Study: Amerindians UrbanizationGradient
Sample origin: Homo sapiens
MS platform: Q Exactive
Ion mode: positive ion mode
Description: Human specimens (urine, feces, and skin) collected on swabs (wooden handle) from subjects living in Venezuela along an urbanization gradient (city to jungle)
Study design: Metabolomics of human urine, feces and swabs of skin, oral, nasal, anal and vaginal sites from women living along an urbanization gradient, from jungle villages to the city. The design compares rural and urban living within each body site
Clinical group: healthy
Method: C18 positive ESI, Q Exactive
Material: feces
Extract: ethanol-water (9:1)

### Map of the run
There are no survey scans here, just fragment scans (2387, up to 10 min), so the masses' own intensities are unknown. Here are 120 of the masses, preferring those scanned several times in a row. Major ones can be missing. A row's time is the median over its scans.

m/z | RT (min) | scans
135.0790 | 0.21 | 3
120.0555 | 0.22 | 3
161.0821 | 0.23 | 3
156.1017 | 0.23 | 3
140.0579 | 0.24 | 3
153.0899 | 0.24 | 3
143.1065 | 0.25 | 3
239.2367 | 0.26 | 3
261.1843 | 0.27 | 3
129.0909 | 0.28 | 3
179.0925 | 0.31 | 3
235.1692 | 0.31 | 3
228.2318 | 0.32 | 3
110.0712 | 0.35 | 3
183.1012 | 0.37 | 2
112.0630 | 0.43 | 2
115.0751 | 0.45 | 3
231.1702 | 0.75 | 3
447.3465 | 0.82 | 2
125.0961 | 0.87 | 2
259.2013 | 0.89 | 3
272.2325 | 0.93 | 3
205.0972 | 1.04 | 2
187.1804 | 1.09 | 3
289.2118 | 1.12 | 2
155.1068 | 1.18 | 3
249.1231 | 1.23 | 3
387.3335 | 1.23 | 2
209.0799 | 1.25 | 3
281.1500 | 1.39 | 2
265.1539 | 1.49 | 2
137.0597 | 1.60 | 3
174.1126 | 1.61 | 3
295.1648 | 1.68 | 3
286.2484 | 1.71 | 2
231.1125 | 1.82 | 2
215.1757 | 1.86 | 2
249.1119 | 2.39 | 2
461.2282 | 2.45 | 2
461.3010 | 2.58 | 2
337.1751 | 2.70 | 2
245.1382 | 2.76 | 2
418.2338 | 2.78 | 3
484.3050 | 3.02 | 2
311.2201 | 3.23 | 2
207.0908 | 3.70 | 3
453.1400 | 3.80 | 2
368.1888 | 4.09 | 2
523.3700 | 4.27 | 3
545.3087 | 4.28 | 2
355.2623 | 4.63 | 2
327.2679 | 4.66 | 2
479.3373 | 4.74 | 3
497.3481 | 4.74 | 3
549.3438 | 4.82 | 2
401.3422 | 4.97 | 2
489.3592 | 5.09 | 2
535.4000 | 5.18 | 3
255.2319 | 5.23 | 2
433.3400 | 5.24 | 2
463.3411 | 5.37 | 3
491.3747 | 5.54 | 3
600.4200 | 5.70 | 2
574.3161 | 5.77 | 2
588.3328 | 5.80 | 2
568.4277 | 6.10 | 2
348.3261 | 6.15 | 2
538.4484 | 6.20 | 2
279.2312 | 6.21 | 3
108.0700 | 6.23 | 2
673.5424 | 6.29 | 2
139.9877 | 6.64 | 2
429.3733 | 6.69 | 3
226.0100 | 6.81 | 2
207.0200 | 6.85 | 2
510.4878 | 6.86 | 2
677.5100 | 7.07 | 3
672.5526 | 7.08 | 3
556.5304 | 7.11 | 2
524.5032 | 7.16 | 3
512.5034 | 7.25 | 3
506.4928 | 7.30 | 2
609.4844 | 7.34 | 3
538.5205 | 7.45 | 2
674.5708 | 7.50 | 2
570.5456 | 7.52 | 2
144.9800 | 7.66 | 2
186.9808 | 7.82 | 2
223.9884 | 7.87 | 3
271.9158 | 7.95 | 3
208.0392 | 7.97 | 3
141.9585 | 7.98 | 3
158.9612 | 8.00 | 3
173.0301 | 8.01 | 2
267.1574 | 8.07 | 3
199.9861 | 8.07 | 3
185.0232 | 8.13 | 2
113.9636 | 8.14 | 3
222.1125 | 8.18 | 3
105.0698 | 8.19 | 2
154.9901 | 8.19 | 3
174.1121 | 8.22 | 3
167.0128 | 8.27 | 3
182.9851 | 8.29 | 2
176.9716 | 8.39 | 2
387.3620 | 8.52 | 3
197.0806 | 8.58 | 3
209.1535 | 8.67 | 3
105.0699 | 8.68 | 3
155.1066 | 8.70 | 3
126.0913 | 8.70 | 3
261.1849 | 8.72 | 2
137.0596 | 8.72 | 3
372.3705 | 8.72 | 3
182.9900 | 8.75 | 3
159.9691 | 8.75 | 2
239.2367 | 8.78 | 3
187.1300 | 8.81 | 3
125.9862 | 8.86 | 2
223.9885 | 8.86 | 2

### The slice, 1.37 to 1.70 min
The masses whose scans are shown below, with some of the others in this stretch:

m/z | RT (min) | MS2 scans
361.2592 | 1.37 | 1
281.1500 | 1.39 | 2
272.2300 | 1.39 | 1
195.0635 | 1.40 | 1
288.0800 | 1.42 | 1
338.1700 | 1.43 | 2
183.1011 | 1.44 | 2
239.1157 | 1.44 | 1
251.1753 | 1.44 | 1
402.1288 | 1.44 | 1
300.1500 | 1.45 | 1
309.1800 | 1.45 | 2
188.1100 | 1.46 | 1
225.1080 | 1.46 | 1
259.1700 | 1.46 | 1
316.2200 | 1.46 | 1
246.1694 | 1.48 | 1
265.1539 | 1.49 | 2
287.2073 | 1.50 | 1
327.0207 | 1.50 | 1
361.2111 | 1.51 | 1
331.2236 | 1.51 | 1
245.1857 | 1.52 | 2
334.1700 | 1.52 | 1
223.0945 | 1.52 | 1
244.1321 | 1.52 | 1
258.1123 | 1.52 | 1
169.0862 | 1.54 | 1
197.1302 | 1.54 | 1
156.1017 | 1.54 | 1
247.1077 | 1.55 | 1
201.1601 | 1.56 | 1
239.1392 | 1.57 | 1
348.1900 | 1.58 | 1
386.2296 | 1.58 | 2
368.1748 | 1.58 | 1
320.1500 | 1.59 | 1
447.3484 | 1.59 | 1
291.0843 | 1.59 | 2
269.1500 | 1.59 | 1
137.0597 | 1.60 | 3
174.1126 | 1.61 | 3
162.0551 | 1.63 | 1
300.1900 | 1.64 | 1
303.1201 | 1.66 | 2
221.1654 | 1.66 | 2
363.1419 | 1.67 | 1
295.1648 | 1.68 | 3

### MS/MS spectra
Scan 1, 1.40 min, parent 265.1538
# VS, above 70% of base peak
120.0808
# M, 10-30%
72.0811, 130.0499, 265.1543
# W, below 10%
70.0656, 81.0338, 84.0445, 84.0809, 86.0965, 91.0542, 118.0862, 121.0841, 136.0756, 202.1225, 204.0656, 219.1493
Neutral losses: CH2O2 (formic acid (or H2O + CO)) to 219.1493. Marker ions: 120.0808 phenylalanine immonium, 72.0811 valine immonium. Tentative: Phenylalanylvaline (C14H20N2O3, [M+H]+), CC(C)C(NC(=O)C(N)Cc1ccccc1)C(=O)O, or a close isomer. Compound class: Carboxylic acids and derivatives.

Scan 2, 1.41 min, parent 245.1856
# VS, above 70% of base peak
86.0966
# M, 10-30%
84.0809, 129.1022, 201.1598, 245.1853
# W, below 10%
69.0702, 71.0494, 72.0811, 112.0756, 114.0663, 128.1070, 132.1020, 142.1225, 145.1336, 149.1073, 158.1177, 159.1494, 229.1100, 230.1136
Tentatively Leucylleucine, CC(C)CC(N)C(=O)NC(CC(C)C)C(=O)O or a related isomer (C12H24N2O3, [M+H]+). Class: Carboxylic acids and derivatives.
Candidates for C12H24N2O3 [M+H]+, with the chance of each:
  Leucylleucine, CC(C)CC(N)C(=O)NC(CC(C)C)C(=O)O (0.11)
  Isoleucylisoleucine, CCC(C)C(N)C(=O)NC(C(=O)O)C(C)CC (0.06)
  H-Leu-Ile-OH, CCC(C)C(NC(=O)C(N)CC(C)C)C(=O)O (0.06)
  H-Ile-Leu-OH, CCC(C)C(N)C(=O)NC(CC(C)C)C(=O)O (0.03)
  something else (0.74)

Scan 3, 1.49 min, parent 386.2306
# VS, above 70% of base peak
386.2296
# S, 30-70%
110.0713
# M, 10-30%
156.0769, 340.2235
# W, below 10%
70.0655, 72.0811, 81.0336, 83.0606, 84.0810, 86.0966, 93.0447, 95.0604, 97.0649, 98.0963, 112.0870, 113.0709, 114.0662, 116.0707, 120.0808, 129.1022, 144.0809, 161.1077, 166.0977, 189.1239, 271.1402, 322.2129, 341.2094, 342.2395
Peaks explained: 340.2235 C17H30N3O4+, 156.0769 C6H10N3O2+, 110.0713 C5H8N3+, 95.0604 C5H7N2+. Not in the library, but it fragments like a known compound (CCCCCC(C)NC(Cc1cnc[nH]1)C(=O)O) offset by +132.0423 = +C5H8O4. Ion C18H32N3O6+, neutral C18H31N3O6. Treat the relationship as a lead only.

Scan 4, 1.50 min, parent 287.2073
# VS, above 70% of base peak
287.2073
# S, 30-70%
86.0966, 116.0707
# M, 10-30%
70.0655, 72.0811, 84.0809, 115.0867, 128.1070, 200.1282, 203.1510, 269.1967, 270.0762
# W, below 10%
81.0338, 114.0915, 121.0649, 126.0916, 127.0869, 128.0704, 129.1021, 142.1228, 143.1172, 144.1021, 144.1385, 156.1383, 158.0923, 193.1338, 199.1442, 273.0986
Precursor loses H2O to 269.1967. Assigned product ions: 128.1070 C7H14NO+, 116.0707 C5H10NO2+, 86.0966 C5H12N+. Ion C13H27N4O3+, likely [M+H]+ of C13H26N4O3; structure open.
Candidates for C13H26N4O3 [M+H]+, with the chance of each:
  CCCCC(=O)NC(CCCNC(=NC)NC)C(=O)O (in silico) (0.10)
  something else (0.90)

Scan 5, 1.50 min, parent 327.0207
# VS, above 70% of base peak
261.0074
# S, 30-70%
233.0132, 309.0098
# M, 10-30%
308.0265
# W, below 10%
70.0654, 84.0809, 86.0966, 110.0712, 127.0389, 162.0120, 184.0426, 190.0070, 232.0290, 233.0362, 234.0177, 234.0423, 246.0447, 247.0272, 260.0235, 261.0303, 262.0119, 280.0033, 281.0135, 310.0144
Precursor loses H2O to 309.0098. Fragment formulas: 309.0098 C11H9N4O3S2+, 233.0132 C9H5N4O2S+, 162.0120 C7H4N3S+. Tentatively Hirudonucleodisulfide b, CSc1c(C(O)CO)sc2nc3[nH]c(=O)[nH]c(=O)c3nc12 (C11H10N4O4S2, [M+H]+). Class: Pteridines and derivatives.
Candidates for C11H10N4O4S2 [M+H]+, with the chance of each:
  Hirudonucleodisulfide b, CSc1c(C(O)CO)sc2nc3[nH]c(=O)[nH]c(=O)c3nc12 (0.67)
  something else (0.33)

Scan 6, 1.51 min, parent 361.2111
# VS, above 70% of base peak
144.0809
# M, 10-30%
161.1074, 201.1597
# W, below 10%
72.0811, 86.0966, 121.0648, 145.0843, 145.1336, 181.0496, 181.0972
Assigned ions: 201.1597 C10H21N2O2+, 161.1074 C10H13N2+, 144.0809 C10H10N+. Ion C20H29N2O4+, likely [M+H]+ of C20H28N2O4; structure open.
Candidates for C20H28N2O4 [M+H]+, with the chance of each:
  O=C(CCCCCCCC(O)C(=O)O)NCCc1c[nH]c2ccccc12 (in silico) (0.14)
  O=C(O)CCCCCCC(O)CC(=O)NCCc1c[nH]c2ccccc12 (in silico) (0.05)
  something else (0.81)

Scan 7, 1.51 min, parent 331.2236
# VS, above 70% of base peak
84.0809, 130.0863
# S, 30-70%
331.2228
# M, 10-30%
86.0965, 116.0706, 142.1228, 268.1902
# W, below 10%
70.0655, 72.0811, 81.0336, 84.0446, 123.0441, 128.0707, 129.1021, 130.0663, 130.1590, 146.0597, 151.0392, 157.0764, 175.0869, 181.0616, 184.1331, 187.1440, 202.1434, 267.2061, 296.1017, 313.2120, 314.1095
Peaks explained: 268.1902 C15H26NO3+, 142.1228 C8H16NO+, 130.0863 C6H12NO2+, 116.0706 C5H10NO2+, 86.0965 C5H12N+, 84.0809 C5H10N+. Ion C16H31N2O5+, likely [M+H]+ of C16H30N2O5; structure open. Class: Carboxylic acids and derivatives.
Candidates for C16H30N2O5 [M+H]+, with the chance of each:
  NC(CCCCNC(=O)CCCCCCCCC(=O)O)C(=O)O (in silico) (0.12)
  NCCCCC(NC(=O)CCCCCCCCC(=O)O)C(=O)O (in silico) (0.07)
  something else (0.81)

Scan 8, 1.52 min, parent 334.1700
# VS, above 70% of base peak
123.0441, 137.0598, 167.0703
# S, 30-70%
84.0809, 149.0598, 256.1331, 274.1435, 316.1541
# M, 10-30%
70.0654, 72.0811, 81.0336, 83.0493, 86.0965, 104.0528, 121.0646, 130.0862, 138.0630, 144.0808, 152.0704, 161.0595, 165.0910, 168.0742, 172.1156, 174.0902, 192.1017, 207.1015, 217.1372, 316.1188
Fragments with one fitting formula: 144.0808 C10H10N+, 86.0965 C5H12N+, 84.0809 C5H10N+, 72.0811 C4H10N+, 70.0654 C4H8N+. Often a marker: 86.0965 (leucine or isoleucine immonium), 84.0809 (lysine or pipecolate immonium), 70.0654 (proline immonium); isomers are possible.

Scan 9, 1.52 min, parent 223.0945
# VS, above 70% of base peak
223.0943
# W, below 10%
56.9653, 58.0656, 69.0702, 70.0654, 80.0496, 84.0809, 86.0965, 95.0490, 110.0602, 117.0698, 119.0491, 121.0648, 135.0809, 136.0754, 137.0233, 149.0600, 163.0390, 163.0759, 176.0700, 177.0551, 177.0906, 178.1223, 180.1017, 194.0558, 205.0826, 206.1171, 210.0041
Fragments with one fitting formula: 117.0698 C9H9+, 86.0965 C5H12N+, 84.0809 C5H10N+, 80.0496 C5H6N+, 69.0702 C5H9+. Often a marker: 86.0965 (leucine or isoleucine immonium), 84.0809 (lysine or pipecolate immonium); isomers are possible.

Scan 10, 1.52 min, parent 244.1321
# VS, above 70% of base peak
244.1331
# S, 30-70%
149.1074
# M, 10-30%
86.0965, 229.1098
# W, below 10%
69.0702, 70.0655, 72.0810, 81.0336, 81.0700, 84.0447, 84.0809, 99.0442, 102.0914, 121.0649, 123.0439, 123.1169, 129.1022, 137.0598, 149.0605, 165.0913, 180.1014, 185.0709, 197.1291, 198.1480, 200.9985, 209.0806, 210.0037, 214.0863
Peaks explained: 214.0863 C13H12NO2+, 102.0914 C5H12NO+, 86.0965 C5H12N+, 84.0809 C5H10N+. Composition C15H18NO2+; not identified further.
Candidates for C15H17NO2 [M+H]+, with the chance of each:
  4-methoxy-N-(4-methoxyphenyl)-N-methylaniline, COc1ccc(N(C)c2ccc(OC)cc2)cc1 (0.11)
  something else (0.89)

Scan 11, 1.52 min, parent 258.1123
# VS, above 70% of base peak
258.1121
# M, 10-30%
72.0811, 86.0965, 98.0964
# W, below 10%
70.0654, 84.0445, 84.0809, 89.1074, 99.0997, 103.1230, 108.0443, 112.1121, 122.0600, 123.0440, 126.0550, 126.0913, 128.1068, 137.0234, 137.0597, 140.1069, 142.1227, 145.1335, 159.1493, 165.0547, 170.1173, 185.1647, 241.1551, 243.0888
Assigned ions: 137.0597 C8H9O2+, 72.0811 C4H10N+. Best ion formula, uncertain: C15H16NO3+.

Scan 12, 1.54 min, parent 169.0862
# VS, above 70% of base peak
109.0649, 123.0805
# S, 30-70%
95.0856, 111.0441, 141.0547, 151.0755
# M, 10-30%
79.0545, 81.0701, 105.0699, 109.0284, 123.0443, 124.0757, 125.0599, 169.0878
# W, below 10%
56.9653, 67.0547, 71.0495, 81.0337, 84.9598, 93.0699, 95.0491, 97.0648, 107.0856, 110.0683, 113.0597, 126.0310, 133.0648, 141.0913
Assigned product ions: 123.0805 C8H11O+, 111.0441 C6H7O2+, 109.0649 C7H9O+, 95.0856 C7H11+. Composition C9H13O3+; not identified further.
Candidates for C9H12O3 [M+H]+, with the chance of each:
  3-methyl-2-(3-oxobutyl)-2H-furan-5-one, CC(=O)CCC1OC(=O)C=C1C (0.14)
  Epoxyoxophorone, CC1(C)CC(=O)C2OC2(C)C1=O (0.04)
  2-(3-oxobutyl)cyclopentane-1,3-dione, CC(=O)CCC1C(=O)CCC1=O (0.03)
  CC(=O)CCC1=C(C)COC1=O (in silico) (0.03)
  something else (0.76)

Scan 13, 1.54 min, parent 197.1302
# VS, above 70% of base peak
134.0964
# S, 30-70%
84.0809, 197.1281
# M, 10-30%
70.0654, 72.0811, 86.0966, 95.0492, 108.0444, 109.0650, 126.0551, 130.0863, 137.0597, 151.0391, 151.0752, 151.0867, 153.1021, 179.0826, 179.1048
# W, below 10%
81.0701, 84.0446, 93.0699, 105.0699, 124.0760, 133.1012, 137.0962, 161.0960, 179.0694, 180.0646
Fragments with one fitting formula: 134.0964 C9H12N+, 86.0966 C5H12N+, 84.0809 C5H10N+, 72.0811 C4H10N+, 70.0654 C4H8N+. Often a marker: 84.0809 (lysine or pipecolate immonium), 70.0654 (proline immonium); isomers are possible.

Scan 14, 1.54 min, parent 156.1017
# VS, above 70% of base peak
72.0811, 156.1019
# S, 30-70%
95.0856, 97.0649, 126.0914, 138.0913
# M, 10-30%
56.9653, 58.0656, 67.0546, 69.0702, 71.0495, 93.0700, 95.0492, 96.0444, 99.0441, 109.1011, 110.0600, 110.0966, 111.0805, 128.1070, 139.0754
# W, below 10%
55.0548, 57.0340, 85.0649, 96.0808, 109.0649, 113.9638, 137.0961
Assigned ions: 138.0913 C8H12NO+, 97.0649 C6H9O+, 95.0856 C7H11+, 72.0811 C4H10N+. Best ion formula, uncertain: C8H14NO2+.

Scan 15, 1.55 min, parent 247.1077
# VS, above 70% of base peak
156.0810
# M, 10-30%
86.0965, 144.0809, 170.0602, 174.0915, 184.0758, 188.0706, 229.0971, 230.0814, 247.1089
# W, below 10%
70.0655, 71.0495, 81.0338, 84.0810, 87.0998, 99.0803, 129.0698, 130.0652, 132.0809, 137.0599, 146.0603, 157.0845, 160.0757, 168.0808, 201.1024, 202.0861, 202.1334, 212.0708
Peaks explained: 230.0814 C13H12NO3+, 156.0810 C11H10N+. Ion C13H15N2O3+, likely [M+H]+ of C13H14N2O3; structure open.
Candidates for C13H14N2O3 [M+H]+, with the chance of each:
  O=C(O)C1Cc2c([nH]c3ccccc23)C(CO)N1 (0.43)
  2-amino-5-(1H-indol-3-yl)-4-oxopentanoic acid, NC(CC(=O)Cc1c[nH]c2ccccc12)C(=O)O (0.04)
  something else (0.53)

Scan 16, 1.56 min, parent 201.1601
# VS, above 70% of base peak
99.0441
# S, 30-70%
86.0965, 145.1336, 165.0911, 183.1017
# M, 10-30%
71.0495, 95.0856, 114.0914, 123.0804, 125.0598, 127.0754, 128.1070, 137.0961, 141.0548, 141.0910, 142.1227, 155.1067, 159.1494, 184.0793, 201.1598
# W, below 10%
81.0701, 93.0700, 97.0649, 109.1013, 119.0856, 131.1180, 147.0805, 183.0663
Precursor loses C2H2O to 159.1494. Fragment formulas: 145.1336 C7H17N2O+, 99.0441 C5H7O2+, 86.0965 C5H12N+. Tentatively N,n'-diacetyl-1,6-diaminohexane, CC(=O)NCCCCCCNC(C)=O or a related isomer (C10H20N2O2, [M+H]+).

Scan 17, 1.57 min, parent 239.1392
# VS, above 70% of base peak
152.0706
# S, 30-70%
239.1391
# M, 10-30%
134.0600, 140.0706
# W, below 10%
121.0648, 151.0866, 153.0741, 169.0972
Assigned ions: 152.0706 C8H10NO2+, 140.0706 C7H10NO2+, 134.0600 C8H8NO+. Ion C12H19N2O3+, likely [M+H]+ of C12H18N2O3; structure open. Class: Pyridines and derivatives.
Candidates for C12H18N2O3 [M+H]+, with the chance of each:
  CCCC(=O)NCc1c(CO)cnc(C)c1O (in silico) (0.07)
  Cc1ncc(CO)c(CNC(=O)C(C)C)c1O (0.05)
  something else (0.88)

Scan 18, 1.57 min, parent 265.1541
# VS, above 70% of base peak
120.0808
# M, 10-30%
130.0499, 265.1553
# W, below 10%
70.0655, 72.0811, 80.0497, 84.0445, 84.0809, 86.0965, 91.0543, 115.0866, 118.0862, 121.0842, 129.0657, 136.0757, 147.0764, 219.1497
Diagnostic: 120.0808 phenylalanine immonium, 72.0811 valine immonium. Tentative: Phenylalanylvaline (C14H20N2O3, [M+H]+), CC(C)C(NC(=O)C(N)Cc1ccccc1)C(=O)O, or a close isomer. Belongs to Organic acids and derivatives > Carboxylic acids and derivatives.

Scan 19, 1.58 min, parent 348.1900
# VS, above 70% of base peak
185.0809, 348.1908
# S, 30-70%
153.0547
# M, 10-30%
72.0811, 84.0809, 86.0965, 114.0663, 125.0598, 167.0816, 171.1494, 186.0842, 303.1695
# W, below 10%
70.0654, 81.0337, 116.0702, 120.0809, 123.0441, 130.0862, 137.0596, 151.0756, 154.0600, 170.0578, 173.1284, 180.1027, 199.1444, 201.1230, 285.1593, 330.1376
Precursor loses CH3NO to 303.1695. Fragments with one fitting formula: 120.0809 C8H10N+, 86.0965 C5H12N+, 84.0809 C5H10N+, 72.0811 C4H10N+, 70.0654 C4H8N+. Often a marker: 86.0965 (leucine or isoleucine immonium), 84.0809 (lysine or pipecolate immonium); isomers are possible. Ranked ion formulas (unconfirmed): C18H26N3O4+, score 0.21.

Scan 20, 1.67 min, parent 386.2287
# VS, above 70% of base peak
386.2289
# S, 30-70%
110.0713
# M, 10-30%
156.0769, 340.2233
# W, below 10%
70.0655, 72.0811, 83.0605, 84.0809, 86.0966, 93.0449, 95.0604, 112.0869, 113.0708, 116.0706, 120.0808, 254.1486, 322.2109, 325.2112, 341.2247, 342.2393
Fragments: 340.2233 C17H30N3O4+, 110.0713 C5H8N3+. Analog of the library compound (CCCCCC(C)NC(Cc1cnc[nH]1)C(=O)O); mass difference +132.0423, +C5H8O4. Formula C18H31N3O6, [M+H]+. The formula is firmer than the structure.

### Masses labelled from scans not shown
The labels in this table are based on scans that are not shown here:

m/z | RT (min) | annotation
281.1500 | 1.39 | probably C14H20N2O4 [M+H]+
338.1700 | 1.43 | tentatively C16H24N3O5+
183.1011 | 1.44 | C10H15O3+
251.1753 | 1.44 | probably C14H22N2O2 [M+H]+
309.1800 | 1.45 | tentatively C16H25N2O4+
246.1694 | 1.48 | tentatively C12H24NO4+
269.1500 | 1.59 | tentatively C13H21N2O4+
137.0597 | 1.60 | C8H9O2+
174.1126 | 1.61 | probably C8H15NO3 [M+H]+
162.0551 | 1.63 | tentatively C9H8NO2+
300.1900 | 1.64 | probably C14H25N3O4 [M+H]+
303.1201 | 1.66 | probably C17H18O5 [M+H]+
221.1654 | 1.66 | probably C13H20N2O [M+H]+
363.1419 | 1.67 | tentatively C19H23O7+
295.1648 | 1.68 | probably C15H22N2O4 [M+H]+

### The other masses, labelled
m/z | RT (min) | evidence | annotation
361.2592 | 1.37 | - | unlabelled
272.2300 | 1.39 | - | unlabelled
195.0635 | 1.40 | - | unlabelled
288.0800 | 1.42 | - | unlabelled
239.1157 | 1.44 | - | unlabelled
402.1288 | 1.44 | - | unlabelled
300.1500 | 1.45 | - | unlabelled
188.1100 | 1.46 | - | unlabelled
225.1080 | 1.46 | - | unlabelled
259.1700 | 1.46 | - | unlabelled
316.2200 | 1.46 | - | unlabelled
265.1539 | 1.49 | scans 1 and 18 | tentatively Phenylalanylvaline or an isomer, C14H20N2O3 [M+H]+
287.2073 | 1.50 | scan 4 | probably C13H26N4O3 [M+H]+
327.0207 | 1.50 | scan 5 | tentatively Hirudonucleodisulfide b, C11H10N4O4S2 [M+H]+
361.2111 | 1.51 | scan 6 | probably C20H28N2O4 [M+H]+
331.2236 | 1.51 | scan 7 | probably C16H30N2O5 [M+H]+
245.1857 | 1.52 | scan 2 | tentatively Leucylleucine or an isomer, C12H24N2O3 [M+H]+
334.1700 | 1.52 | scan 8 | unlabelled
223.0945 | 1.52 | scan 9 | unlabelled
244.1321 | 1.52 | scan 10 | C15H18NO2+
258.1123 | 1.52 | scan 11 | tentatively C15H16NO3+
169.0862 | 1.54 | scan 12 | C9H13O3+
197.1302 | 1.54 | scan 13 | unlabelled
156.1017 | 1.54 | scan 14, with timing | probably [M+H-H2O]+ of the molecule that gives 174.1126 (C8H15NO3)
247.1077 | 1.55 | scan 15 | probably C13H14N2O3 [M+H]+
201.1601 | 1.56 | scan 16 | tentatively N,n'-diacetyl-1,6-diaminohexane or an isomer, C10H20N2O2 [M+H]+
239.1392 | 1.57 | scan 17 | probably C12H18N2O3 [M+H]+
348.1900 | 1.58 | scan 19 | unlabelled
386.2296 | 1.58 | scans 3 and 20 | probably C18H31N3O6 [M+H]+
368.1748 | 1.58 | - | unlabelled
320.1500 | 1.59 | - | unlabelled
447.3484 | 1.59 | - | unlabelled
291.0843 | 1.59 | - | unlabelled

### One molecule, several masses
- At 1.61 min, 2 masses probably come from one molecule, C8H15NO3: 174.1126 [M+H]+ and 156.1017 [M+H-H2O]+.